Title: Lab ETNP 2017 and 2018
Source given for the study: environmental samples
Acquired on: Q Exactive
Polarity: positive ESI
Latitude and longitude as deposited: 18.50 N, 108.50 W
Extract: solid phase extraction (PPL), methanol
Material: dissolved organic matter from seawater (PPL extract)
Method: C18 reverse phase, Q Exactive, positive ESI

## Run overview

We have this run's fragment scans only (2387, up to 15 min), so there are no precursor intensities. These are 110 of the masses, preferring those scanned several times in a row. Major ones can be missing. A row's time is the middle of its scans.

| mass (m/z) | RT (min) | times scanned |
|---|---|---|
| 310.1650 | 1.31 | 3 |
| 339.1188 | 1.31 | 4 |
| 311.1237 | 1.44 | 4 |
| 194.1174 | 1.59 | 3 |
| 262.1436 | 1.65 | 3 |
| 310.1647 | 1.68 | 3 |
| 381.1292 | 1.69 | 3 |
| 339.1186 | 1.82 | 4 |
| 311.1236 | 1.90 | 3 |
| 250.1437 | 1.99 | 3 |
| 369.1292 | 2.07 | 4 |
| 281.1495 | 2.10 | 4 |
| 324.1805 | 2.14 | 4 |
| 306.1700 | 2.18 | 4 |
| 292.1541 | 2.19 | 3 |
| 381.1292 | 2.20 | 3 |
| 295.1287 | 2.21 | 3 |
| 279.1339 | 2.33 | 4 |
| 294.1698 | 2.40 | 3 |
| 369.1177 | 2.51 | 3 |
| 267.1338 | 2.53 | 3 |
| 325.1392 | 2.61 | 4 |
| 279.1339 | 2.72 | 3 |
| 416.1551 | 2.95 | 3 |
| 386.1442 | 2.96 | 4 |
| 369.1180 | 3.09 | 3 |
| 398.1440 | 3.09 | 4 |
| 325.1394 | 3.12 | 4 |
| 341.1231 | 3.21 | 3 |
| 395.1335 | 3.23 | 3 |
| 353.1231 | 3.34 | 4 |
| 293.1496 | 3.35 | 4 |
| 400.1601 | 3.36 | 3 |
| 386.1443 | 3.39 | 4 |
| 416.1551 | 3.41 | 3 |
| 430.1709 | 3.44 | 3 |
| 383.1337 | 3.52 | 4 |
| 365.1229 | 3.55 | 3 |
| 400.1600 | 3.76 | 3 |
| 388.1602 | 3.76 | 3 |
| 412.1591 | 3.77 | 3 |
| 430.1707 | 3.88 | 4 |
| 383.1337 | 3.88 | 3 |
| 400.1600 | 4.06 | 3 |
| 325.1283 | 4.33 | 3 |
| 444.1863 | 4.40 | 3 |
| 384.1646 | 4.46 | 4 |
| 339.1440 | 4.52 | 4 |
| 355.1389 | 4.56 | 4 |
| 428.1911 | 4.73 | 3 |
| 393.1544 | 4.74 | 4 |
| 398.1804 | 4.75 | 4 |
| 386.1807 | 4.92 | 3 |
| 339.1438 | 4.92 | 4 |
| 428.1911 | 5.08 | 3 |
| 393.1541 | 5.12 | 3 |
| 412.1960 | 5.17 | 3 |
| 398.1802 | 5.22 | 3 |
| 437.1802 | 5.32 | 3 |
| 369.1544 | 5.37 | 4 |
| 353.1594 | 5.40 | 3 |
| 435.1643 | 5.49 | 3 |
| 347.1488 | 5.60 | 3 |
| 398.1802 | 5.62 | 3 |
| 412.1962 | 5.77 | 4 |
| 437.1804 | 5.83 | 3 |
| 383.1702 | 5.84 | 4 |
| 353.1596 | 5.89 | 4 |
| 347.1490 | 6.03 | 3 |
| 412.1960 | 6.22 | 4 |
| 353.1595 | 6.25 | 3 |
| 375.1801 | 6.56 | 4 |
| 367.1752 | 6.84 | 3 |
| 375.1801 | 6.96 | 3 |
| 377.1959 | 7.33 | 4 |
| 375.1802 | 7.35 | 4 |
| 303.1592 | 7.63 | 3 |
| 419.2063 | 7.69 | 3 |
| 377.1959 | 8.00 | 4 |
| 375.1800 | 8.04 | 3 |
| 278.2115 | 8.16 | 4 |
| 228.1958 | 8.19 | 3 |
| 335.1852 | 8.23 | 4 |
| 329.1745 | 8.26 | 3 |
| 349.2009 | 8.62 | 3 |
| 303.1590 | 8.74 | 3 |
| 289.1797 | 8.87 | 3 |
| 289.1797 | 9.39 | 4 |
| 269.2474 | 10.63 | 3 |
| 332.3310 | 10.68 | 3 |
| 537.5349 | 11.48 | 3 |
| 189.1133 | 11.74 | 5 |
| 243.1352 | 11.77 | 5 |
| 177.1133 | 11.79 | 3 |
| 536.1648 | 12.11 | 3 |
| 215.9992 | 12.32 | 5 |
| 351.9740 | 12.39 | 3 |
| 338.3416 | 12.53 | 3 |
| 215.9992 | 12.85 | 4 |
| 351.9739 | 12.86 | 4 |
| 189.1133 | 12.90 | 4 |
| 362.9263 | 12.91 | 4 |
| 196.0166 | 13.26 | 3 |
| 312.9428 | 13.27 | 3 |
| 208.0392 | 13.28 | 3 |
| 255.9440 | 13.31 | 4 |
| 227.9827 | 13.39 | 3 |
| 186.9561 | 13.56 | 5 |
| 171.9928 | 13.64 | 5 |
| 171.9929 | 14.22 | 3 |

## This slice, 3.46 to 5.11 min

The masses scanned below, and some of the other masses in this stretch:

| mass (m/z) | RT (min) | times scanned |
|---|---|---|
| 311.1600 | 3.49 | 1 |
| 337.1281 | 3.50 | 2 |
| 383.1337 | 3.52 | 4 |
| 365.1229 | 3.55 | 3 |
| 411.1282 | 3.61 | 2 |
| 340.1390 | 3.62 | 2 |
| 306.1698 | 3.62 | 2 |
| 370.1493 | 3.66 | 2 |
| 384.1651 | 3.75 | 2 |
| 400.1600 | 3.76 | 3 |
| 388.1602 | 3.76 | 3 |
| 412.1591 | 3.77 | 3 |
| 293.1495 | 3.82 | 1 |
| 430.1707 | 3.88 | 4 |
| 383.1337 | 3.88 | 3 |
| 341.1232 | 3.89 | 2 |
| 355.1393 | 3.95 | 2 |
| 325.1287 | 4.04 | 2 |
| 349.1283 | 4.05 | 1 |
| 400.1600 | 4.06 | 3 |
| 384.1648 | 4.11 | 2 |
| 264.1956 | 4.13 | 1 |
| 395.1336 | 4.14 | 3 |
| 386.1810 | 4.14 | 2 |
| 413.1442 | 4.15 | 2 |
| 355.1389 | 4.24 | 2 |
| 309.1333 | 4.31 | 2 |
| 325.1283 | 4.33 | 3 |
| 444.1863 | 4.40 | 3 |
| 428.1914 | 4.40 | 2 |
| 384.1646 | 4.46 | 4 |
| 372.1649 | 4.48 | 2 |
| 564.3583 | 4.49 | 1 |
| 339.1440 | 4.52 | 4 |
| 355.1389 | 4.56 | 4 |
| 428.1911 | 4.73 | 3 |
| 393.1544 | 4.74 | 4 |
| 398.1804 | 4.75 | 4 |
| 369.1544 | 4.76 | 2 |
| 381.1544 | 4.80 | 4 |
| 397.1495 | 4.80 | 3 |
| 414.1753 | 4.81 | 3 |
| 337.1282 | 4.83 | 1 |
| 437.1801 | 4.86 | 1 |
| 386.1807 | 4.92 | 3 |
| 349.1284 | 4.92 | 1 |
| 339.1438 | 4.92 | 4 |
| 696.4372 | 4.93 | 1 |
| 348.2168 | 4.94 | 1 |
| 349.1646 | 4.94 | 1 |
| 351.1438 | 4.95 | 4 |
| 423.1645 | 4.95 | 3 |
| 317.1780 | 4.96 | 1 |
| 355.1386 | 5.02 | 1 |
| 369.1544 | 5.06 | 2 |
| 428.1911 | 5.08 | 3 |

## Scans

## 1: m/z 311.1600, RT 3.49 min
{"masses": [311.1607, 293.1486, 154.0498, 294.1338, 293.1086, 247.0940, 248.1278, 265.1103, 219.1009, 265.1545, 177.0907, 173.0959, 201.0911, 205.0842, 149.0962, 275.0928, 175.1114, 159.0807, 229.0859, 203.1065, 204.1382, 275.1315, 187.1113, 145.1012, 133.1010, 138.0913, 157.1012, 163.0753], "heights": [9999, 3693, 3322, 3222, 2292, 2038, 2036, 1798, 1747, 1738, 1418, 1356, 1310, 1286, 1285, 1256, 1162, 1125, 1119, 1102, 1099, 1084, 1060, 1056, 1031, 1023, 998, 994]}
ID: Assigned product ions: 294.1338 C15H20NO5+, 293.1486 C15H21N2O4+, 248.1278 C14H18NO3+, 154.0498 C7H8NO3+. Ion formula probably C15H23N2O5+.

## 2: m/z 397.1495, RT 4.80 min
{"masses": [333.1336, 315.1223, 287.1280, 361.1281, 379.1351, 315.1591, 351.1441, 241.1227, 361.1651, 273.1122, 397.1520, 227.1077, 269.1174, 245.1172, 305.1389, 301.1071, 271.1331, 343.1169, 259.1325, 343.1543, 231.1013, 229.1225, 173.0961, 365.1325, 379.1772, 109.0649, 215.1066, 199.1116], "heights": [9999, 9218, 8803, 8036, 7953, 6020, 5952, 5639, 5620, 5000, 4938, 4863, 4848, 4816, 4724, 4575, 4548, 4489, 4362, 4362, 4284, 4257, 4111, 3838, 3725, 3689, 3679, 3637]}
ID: Fragments: 361.1281 C19H21O7+, 333.1336 C18H21O6+, 315.1223 C18H19O5+, 287.1280 C17H19O4+. Composition C19H25O9+; not identified further.

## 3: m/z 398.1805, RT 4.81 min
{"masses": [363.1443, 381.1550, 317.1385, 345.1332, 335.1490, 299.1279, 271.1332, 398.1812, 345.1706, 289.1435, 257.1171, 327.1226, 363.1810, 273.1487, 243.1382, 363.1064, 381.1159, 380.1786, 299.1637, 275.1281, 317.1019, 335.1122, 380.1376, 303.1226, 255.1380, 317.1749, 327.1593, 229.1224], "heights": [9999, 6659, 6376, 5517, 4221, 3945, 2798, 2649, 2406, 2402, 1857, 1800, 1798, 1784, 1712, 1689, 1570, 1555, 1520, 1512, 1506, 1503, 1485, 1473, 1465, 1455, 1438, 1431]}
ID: C19H28NO8+; most likely C19H24O8 as [M+NH4]+. No structure assigned.

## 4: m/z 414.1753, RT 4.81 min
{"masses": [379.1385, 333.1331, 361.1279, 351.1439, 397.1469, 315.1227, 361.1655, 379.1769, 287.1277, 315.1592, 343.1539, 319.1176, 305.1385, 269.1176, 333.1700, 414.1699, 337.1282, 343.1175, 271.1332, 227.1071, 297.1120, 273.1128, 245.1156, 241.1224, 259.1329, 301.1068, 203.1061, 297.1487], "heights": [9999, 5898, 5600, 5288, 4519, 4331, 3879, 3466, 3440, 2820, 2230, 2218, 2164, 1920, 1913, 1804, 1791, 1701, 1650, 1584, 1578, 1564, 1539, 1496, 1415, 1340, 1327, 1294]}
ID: Fragments: 379.1385 C19H23O8+, 333.1331 C18H21O6+. C19H28NO9+; most likely C19H24O9 as [M+NH4]+. No structure assigned.

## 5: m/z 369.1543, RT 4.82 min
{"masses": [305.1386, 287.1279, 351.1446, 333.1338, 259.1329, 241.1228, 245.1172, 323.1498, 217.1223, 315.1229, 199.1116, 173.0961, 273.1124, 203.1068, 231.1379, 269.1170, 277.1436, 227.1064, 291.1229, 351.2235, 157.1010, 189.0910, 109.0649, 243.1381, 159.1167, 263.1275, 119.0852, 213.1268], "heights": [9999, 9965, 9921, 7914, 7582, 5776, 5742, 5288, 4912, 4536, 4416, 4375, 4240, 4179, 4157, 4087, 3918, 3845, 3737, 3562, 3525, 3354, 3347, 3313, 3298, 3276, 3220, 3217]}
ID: Assigned product ions: 351.1446 C18H23O7+, 333.1338 C18H21O6+, 305.1386 C17H21O5+, 287.1279 C17H19O4+, 259.1329 C16H19O3+, 241.1228 C16H17O2+. Composition C18H25O8+; not identified further.

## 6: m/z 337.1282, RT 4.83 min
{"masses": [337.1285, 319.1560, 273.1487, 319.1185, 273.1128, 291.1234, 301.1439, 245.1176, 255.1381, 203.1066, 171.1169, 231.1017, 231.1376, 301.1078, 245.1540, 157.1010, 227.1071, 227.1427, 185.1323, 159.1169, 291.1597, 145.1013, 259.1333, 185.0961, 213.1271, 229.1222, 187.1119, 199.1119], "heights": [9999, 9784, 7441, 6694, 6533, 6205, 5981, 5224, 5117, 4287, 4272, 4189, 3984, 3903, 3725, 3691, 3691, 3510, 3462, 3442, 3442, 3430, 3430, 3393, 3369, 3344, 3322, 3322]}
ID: Fragment formulas: 319.1185 C17H19O6+, 291.1234 C16H19O5+, 273.1128 C16H17O4+, 245.1176 C15H17O3+, 203.1066 C13H15O2+, 171.1169 C13H15+. Composition C17H21O7+; not identified further.

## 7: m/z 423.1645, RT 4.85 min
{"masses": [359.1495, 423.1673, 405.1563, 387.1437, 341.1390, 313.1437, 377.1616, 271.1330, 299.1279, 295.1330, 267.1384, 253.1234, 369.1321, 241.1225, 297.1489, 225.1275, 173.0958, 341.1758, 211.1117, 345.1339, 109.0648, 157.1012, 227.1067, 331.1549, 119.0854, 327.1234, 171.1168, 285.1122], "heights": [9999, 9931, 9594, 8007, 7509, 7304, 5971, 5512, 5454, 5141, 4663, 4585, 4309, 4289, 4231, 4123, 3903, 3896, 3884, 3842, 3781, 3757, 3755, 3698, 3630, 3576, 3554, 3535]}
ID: Assigned product ions: 387.1437 C21H23O7+, 359.1495 C20H23O6+. C21H27O9+; most likely C21H26O9 as [M+H]+. No structure assigned. Class: Prenol lipids.

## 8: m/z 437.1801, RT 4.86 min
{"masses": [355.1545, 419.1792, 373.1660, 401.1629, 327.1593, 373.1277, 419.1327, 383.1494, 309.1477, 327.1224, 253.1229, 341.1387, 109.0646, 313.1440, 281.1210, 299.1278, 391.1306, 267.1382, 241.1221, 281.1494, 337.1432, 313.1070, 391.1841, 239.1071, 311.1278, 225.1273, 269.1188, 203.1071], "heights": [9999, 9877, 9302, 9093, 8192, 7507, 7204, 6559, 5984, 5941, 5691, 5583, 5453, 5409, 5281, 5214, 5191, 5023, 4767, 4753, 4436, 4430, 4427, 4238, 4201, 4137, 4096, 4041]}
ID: C22H29O9+; most likely C22H28O9 as [M+H]+. No structure assigned. A better scan would help confirm this.

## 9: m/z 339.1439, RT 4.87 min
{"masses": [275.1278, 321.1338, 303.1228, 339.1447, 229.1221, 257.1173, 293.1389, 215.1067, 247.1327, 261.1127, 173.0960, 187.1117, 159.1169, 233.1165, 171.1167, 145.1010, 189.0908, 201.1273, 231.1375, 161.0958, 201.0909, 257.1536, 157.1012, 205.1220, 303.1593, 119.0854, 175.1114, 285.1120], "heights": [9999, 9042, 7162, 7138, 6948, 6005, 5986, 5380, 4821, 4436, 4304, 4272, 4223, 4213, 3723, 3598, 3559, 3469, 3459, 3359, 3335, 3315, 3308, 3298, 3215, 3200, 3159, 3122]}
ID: Assigned product ions: 321.1338 C17H21O6+, 275.1278 C16H19O4+. C17H23O7+; most likely C17H22O7 as [M+H]+. No structure assigned.

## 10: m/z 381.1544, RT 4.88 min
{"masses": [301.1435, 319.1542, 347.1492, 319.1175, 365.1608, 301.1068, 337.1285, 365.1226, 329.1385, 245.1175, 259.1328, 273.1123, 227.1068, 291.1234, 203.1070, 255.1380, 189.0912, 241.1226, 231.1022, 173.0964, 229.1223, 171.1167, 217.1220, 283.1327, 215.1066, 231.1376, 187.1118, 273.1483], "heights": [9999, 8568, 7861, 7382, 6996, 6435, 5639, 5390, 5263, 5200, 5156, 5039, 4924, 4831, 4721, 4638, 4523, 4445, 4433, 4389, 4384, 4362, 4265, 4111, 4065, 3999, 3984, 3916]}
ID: Assigned product ions: 319.1542 C18H23O5+, 319.1175 C17H19O6+, 301.1435 C18H21O4+. Ion formula probably C19H25O8+.

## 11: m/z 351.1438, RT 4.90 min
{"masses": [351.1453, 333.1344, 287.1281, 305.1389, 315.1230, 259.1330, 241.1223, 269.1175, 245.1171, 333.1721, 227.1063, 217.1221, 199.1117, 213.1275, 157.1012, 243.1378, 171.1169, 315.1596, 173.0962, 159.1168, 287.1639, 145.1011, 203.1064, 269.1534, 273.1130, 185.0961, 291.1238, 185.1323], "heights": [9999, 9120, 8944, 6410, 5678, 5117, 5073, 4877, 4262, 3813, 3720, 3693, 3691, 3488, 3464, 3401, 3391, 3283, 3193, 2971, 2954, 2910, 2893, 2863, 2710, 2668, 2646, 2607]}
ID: Assigned product ions: 333.1344 C18H21O6+, 315.1230 C18H19O5+, 305.1389 C17H21O5+, 287.1281 C17H19O4+, 259.1330 C16H19O3+, 241.1223 C16H17O2+. Composition C18H23O7+; not identified further.

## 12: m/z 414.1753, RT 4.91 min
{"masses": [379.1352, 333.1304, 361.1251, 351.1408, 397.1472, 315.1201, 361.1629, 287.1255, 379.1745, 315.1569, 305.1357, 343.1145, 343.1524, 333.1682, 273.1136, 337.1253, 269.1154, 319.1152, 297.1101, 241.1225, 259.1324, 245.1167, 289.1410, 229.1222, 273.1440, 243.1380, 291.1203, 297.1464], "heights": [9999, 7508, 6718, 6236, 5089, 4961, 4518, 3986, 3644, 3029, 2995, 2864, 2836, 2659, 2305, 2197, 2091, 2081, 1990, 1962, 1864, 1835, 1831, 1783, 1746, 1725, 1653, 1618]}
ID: Composition C19H28NO9+; not identified further. A better scan would help confirm this.

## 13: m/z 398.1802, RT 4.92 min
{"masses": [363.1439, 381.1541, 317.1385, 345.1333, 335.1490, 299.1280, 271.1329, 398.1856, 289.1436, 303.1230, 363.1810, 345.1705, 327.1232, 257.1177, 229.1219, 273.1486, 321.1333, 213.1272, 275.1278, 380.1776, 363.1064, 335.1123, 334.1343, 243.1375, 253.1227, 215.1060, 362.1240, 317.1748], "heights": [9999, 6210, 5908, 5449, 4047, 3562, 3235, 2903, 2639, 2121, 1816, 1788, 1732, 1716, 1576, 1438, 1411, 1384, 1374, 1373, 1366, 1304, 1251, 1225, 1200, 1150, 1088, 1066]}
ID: Assigned ions: 381.1541 C19H25O8+, 363.1439 C19H23O7+, 317.1385 C18H21O5+. C19H28NO8+; most likely C19H24O8 as [M+NH4]+. No structure assigned.

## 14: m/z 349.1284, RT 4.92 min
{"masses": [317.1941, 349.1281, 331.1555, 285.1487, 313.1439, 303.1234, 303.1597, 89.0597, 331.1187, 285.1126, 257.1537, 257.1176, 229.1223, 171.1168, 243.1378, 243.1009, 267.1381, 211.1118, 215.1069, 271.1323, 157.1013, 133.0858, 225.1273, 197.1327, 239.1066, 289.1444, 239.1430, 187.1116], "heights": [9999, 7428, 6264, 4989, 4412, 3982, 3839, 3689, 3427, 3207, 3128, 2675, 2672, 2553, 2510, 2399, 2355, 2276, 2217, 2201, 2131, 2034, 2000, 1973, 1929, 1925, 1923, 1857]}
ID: Fragment formulas: 303.1234 C17H19O5+, 89.0597 C4H9O2+. C18H21O7+; most likely C18H20O7 as [M+H]+. No structure assigned.

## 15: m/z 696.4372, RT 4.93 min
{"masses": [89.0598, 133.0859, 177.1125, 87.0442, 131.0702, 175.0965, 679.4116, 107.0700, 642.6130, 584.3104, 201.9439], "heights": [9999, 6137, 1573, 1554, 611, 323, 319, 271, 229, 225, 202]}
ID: Fragment formulas: 177.1125 C8H17O4+, 133.0859 C6H13O3+, 89.0598 C4H9O2+, 87.0442 C4H7O2+. Likely HO-PEG15-OH, OCCOCCOCCOCCOCCOCCOCCOCCOCCOCCOCCOCCOCCOCCOCCO (C30H62O16, [M+NH4]+). Class: Organooxygen compounds.
Possible structures for C30H62O16 [M+NH4]+ (probability):
  HO-PEG15-OH, OCCOCCOCCOCCOCCOCCOCCOCCOCCOCCOCCOCCOCCOCCOCCO 0.89
  something else 0.11

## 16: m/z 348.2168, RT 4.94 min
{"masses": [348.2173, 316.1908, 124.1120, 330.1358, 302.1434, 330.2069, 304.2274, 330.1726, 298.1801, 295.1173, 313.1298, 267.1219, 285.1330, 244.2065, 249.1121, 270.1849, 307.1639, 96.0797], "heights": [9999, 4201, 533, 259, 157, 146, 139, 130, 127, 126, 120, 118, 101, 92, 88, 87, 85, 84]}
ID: Fragments: 316.1908 C19H26NO3+, 124.1120 C8H14N+. C20H30NO4+; most likely C20H29NO4 as [M+H]+. No structure assigned.

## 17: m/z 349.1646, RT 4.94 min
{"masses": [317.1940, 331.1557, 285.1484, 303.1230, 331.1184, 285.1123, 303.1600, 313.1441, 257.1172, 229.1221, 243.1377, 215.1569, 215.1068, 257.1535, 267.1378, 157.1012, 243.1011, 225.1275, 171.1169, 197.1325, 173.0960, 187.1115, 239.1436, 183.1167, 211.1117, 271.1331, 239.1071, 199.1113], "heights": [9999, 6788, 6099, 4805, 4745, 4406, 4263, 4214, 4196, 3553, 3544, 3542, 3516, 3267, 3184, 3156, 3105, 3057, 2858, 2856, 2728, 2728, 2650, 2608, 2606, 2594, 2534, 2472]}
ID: Fragments: 303.1230 C17H19O5+, 285.1484 C18H21O3+, 285.1123 C17H17O4+. C19H25O6+; most likely C19H24O6 as [M+H]+. No structure assigned.

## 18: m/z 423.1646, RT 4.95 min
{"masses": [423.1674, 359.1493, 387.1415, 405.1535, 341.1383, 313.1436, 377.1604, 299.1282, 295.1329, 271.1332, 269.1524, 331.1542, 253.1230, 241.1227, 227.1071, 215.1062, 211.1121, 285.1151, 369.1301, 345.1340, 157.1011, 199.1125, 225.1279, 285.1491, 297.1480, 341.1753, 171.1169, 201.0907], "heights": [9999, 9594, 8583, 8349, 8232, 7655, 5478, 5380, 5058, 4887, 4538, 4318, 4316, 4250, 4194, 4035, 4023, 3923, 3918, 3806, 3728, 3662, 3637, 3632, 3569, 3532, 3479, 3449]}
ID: Fragment formulas: 405.1535 C21H25O8+, 359.1493 C20H23O6+, 341.1383 C20H21O5+. C21H27O9+; most likely C21H26O9 as [M+H]+. No structure assigned. Class: Prenol lipids.

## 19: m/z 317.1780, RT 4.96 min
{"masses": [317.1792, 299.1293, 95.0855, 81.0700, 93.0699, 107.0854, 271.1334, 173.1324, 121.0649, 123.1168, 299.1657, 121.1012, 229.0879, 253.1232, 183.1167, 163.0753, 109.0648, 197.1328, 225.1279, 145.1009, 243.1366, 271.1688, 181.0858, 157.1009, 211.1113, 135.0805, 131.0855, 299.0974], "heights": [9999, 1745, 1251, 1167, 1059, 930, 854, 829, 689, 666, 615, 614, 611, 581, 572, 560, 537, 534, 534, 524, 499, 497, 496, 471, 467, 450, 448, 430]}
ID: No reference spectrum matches. No formula scored well. By mass alone: 173.1324 C13H17+, 107.0854 C8H11+, 95.0855 C7H11+, 93.0699 C7H9+, 81.0700 C6H9+.

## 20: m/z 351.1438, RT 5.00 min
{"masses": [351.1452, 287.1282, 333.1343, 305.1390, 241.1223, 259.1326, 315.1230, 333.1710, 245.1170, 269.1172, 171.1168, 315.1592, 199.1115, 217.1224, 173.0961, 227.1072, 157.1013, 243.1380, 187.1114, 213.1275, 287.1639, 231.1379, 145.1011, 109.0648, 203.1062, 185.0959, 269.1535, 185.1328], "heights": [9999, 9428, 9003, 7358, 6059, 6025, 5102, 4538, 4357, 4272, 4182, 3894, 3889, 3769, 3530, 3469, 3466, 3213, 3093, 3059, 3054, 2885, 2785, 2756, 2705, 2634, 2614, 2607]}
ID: Assigned ions: 333.1343 C18H21O6+, 305.1390 C17H21O5+, 287.1282 C17H19O4+, 241.1223 C16H17O2+. Composition C18H23O7+; not identified further.

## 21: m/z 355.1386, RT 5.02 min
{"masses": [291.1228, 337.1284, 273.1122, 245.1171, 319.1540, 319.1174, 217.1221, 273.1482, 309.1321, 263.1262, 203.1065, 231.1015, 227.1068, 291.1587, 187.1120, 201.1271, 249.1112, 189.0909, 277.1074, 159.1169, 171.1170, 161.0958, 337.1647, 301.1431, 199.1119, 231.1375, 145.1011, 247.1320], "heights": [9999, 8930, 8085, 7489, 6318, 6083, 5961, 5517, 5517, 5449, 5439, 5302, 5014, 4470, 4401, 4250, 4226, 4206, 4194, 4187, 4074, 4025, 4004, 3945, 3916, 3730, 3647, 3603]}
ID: Fragment formulas: 337.1284 C17H21O7+, 291.1228 C16H19O5+, 273.1122 C16H17O4+. C17H23O8+; most likely C17H22O8 as [M+H]+. No structure assigned.

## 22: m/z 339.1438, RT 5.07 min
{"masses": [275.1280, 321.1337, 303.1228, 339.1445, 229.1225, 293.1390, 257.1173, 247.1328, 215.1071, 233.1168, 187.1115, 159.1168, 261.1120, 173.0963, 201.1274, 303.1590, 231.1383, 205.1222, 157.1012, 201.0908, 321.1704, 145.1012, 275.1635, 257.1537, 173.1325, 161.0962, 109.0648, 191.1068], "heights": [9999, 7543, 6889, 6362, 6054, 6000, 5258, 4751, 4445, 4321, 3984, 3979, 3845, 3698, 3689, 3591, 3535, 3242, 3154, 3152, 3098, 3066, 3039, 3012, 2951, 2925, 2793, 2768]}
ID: Peaks explained: 321.1337 C17H21O6+, 303.1228 C17H19O5+, 275.1280 C16H19O4+, 229.1225 C15H17O2+. C17H23O7+; most likely C17H22O7 as [M+H]+. No structure assigned.

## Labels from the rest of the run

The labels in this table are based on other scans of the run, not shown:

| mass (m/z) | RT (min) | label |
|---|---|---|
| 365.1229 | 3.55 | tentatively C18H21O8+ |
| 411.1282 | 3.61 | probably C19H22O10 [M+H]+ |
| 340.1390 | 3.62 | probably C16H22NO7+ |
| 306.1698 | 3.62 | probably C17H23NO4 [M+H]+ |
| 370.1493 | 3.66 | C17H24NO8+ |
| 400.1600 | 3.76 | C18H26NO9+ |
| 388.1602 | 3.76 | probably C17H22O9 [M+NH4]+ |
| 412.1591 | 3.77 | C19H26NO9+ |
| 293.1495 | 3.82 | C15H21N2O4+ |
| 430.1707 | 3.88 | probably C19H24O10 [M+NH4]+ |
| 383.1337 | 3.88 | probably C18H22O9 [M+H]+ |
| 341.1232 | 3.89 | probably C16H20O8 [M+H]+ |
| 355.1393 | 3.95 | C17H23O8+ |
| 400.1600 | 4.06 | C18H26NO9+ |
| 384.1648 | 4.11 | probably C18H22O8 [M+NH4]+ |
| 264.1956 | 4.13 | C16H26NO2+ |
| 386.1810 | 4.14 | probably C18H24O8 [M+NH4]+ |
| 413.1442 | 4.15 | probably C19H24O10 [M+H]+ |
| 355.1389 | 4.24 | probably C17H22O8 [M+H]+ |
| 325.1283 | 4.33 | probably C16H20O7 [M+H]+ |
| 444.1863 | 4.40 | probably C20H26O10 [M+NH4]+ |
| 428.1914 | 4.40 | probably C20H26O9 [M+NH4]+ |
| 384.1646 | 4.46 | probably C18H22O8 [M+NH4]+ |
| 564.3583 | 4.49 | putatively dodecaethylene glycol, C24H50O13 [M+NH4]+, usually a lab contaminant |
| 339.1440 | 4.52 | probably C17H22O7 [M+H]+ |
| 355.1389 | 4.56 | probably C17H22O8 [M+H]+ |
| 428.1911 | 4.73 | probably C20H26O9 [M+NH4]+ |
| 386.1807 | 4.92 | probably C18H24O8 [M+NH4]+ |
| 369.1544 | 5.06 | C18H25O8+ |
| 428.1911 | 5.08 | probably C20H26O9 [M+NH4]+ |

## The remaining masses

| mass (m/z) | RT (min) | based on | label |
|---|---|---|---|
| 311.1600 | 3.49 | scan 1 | tentatively C15H23N2O5+ |
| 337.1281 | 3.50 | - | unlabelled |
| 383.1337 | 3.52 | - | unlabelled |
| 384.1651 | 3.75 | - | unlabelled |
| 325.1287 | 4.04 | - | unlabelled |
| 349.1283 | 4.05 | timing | probably [M+H-H2O]+ of the molecule that gives 384.1648 (C18H22O8) |
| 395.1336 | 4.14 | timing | probably [M+H-H2O]+ of the molecule that gives 413.1442 (C19H24O10) |
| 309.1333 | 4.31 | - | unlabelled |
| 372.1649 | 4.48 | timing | probably [M+NH4]+ of the molecule that gives 355.1389 (C17H22O8) |
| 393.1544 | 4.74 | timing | probably [M+H-H2O]+ of the molecule that gives 428.1911 (C20H26O9) |
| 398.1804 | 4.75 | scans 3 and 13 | probably C19H24O8 [M+NH4]+ |
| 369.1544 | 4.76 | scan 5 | C18H25O8+ |
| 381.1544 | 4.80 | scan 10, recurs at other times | tentatively C19H25O8+ (perhaps background, or a peak's tail) |
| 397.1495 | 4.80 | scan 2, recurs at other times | C19H25O9+ (perhaps background, or a peak's tail) |
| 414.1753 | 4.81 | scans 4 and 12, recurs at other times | probably C19H24O9 [M+NH4]+ (perhaps background, or a peak's tail) |
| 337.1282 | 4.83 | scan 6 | C17H21O7+ |
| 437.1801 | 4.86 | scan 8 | probably C22H28O9 [M+H]+ |
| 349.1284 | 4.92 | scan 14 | probably C18H20O7 [M+H]+ |
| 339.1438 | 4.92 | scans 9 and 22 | probably C17H22O7 [M+H]+ |
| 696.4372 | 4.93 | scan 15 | likely HO-PEG15-OH, C30H62O16 [M+NH4]+, usually a lab contaminant |
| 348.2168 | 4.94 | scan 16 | probably C20H29NO4 [M+H]+ |
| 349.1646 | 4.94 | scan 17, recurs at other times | probably C19H24O6 [M+H]+ (perhaps background, or a peak's tail) |
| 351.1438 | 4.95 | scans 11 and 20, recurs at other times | C18H23O7+ (perhaps background, or a peak's tail) |
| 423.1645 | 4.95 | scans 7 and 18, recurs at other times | probably C21H26O9 [M+H]+ (perhaps background, or a peak's tail) |
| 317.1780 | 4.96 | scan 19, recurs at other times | unlabelled (perhaps background, or a peak's tail) |
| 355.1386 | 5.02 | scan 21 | probably C17H22O8 [M+H]+ |

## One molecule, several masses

- At 4.11 min, 2 masses probably come from one molecule, C18H22O8: 384.1648 [M+NH4]+ and 349.1283 [M+H-H2O]+.
- At 4.15 min, 2 masses probably come from one molecule, C19H24O10: 413.1442 [M+H]+ and 395.1336 [M+H-H2O]+.
- At 4.56 min, 2 masses probably come from one molecule, C17H22O8: 355.1389 [M+H]+ and 372.1649 [M+NH4]+.
- At 4.73 min, 2 masses probably come from one molecule, C20H26O9: 428.1911 [M+NH4]+ and 393.1544 [M+H-H2O]+.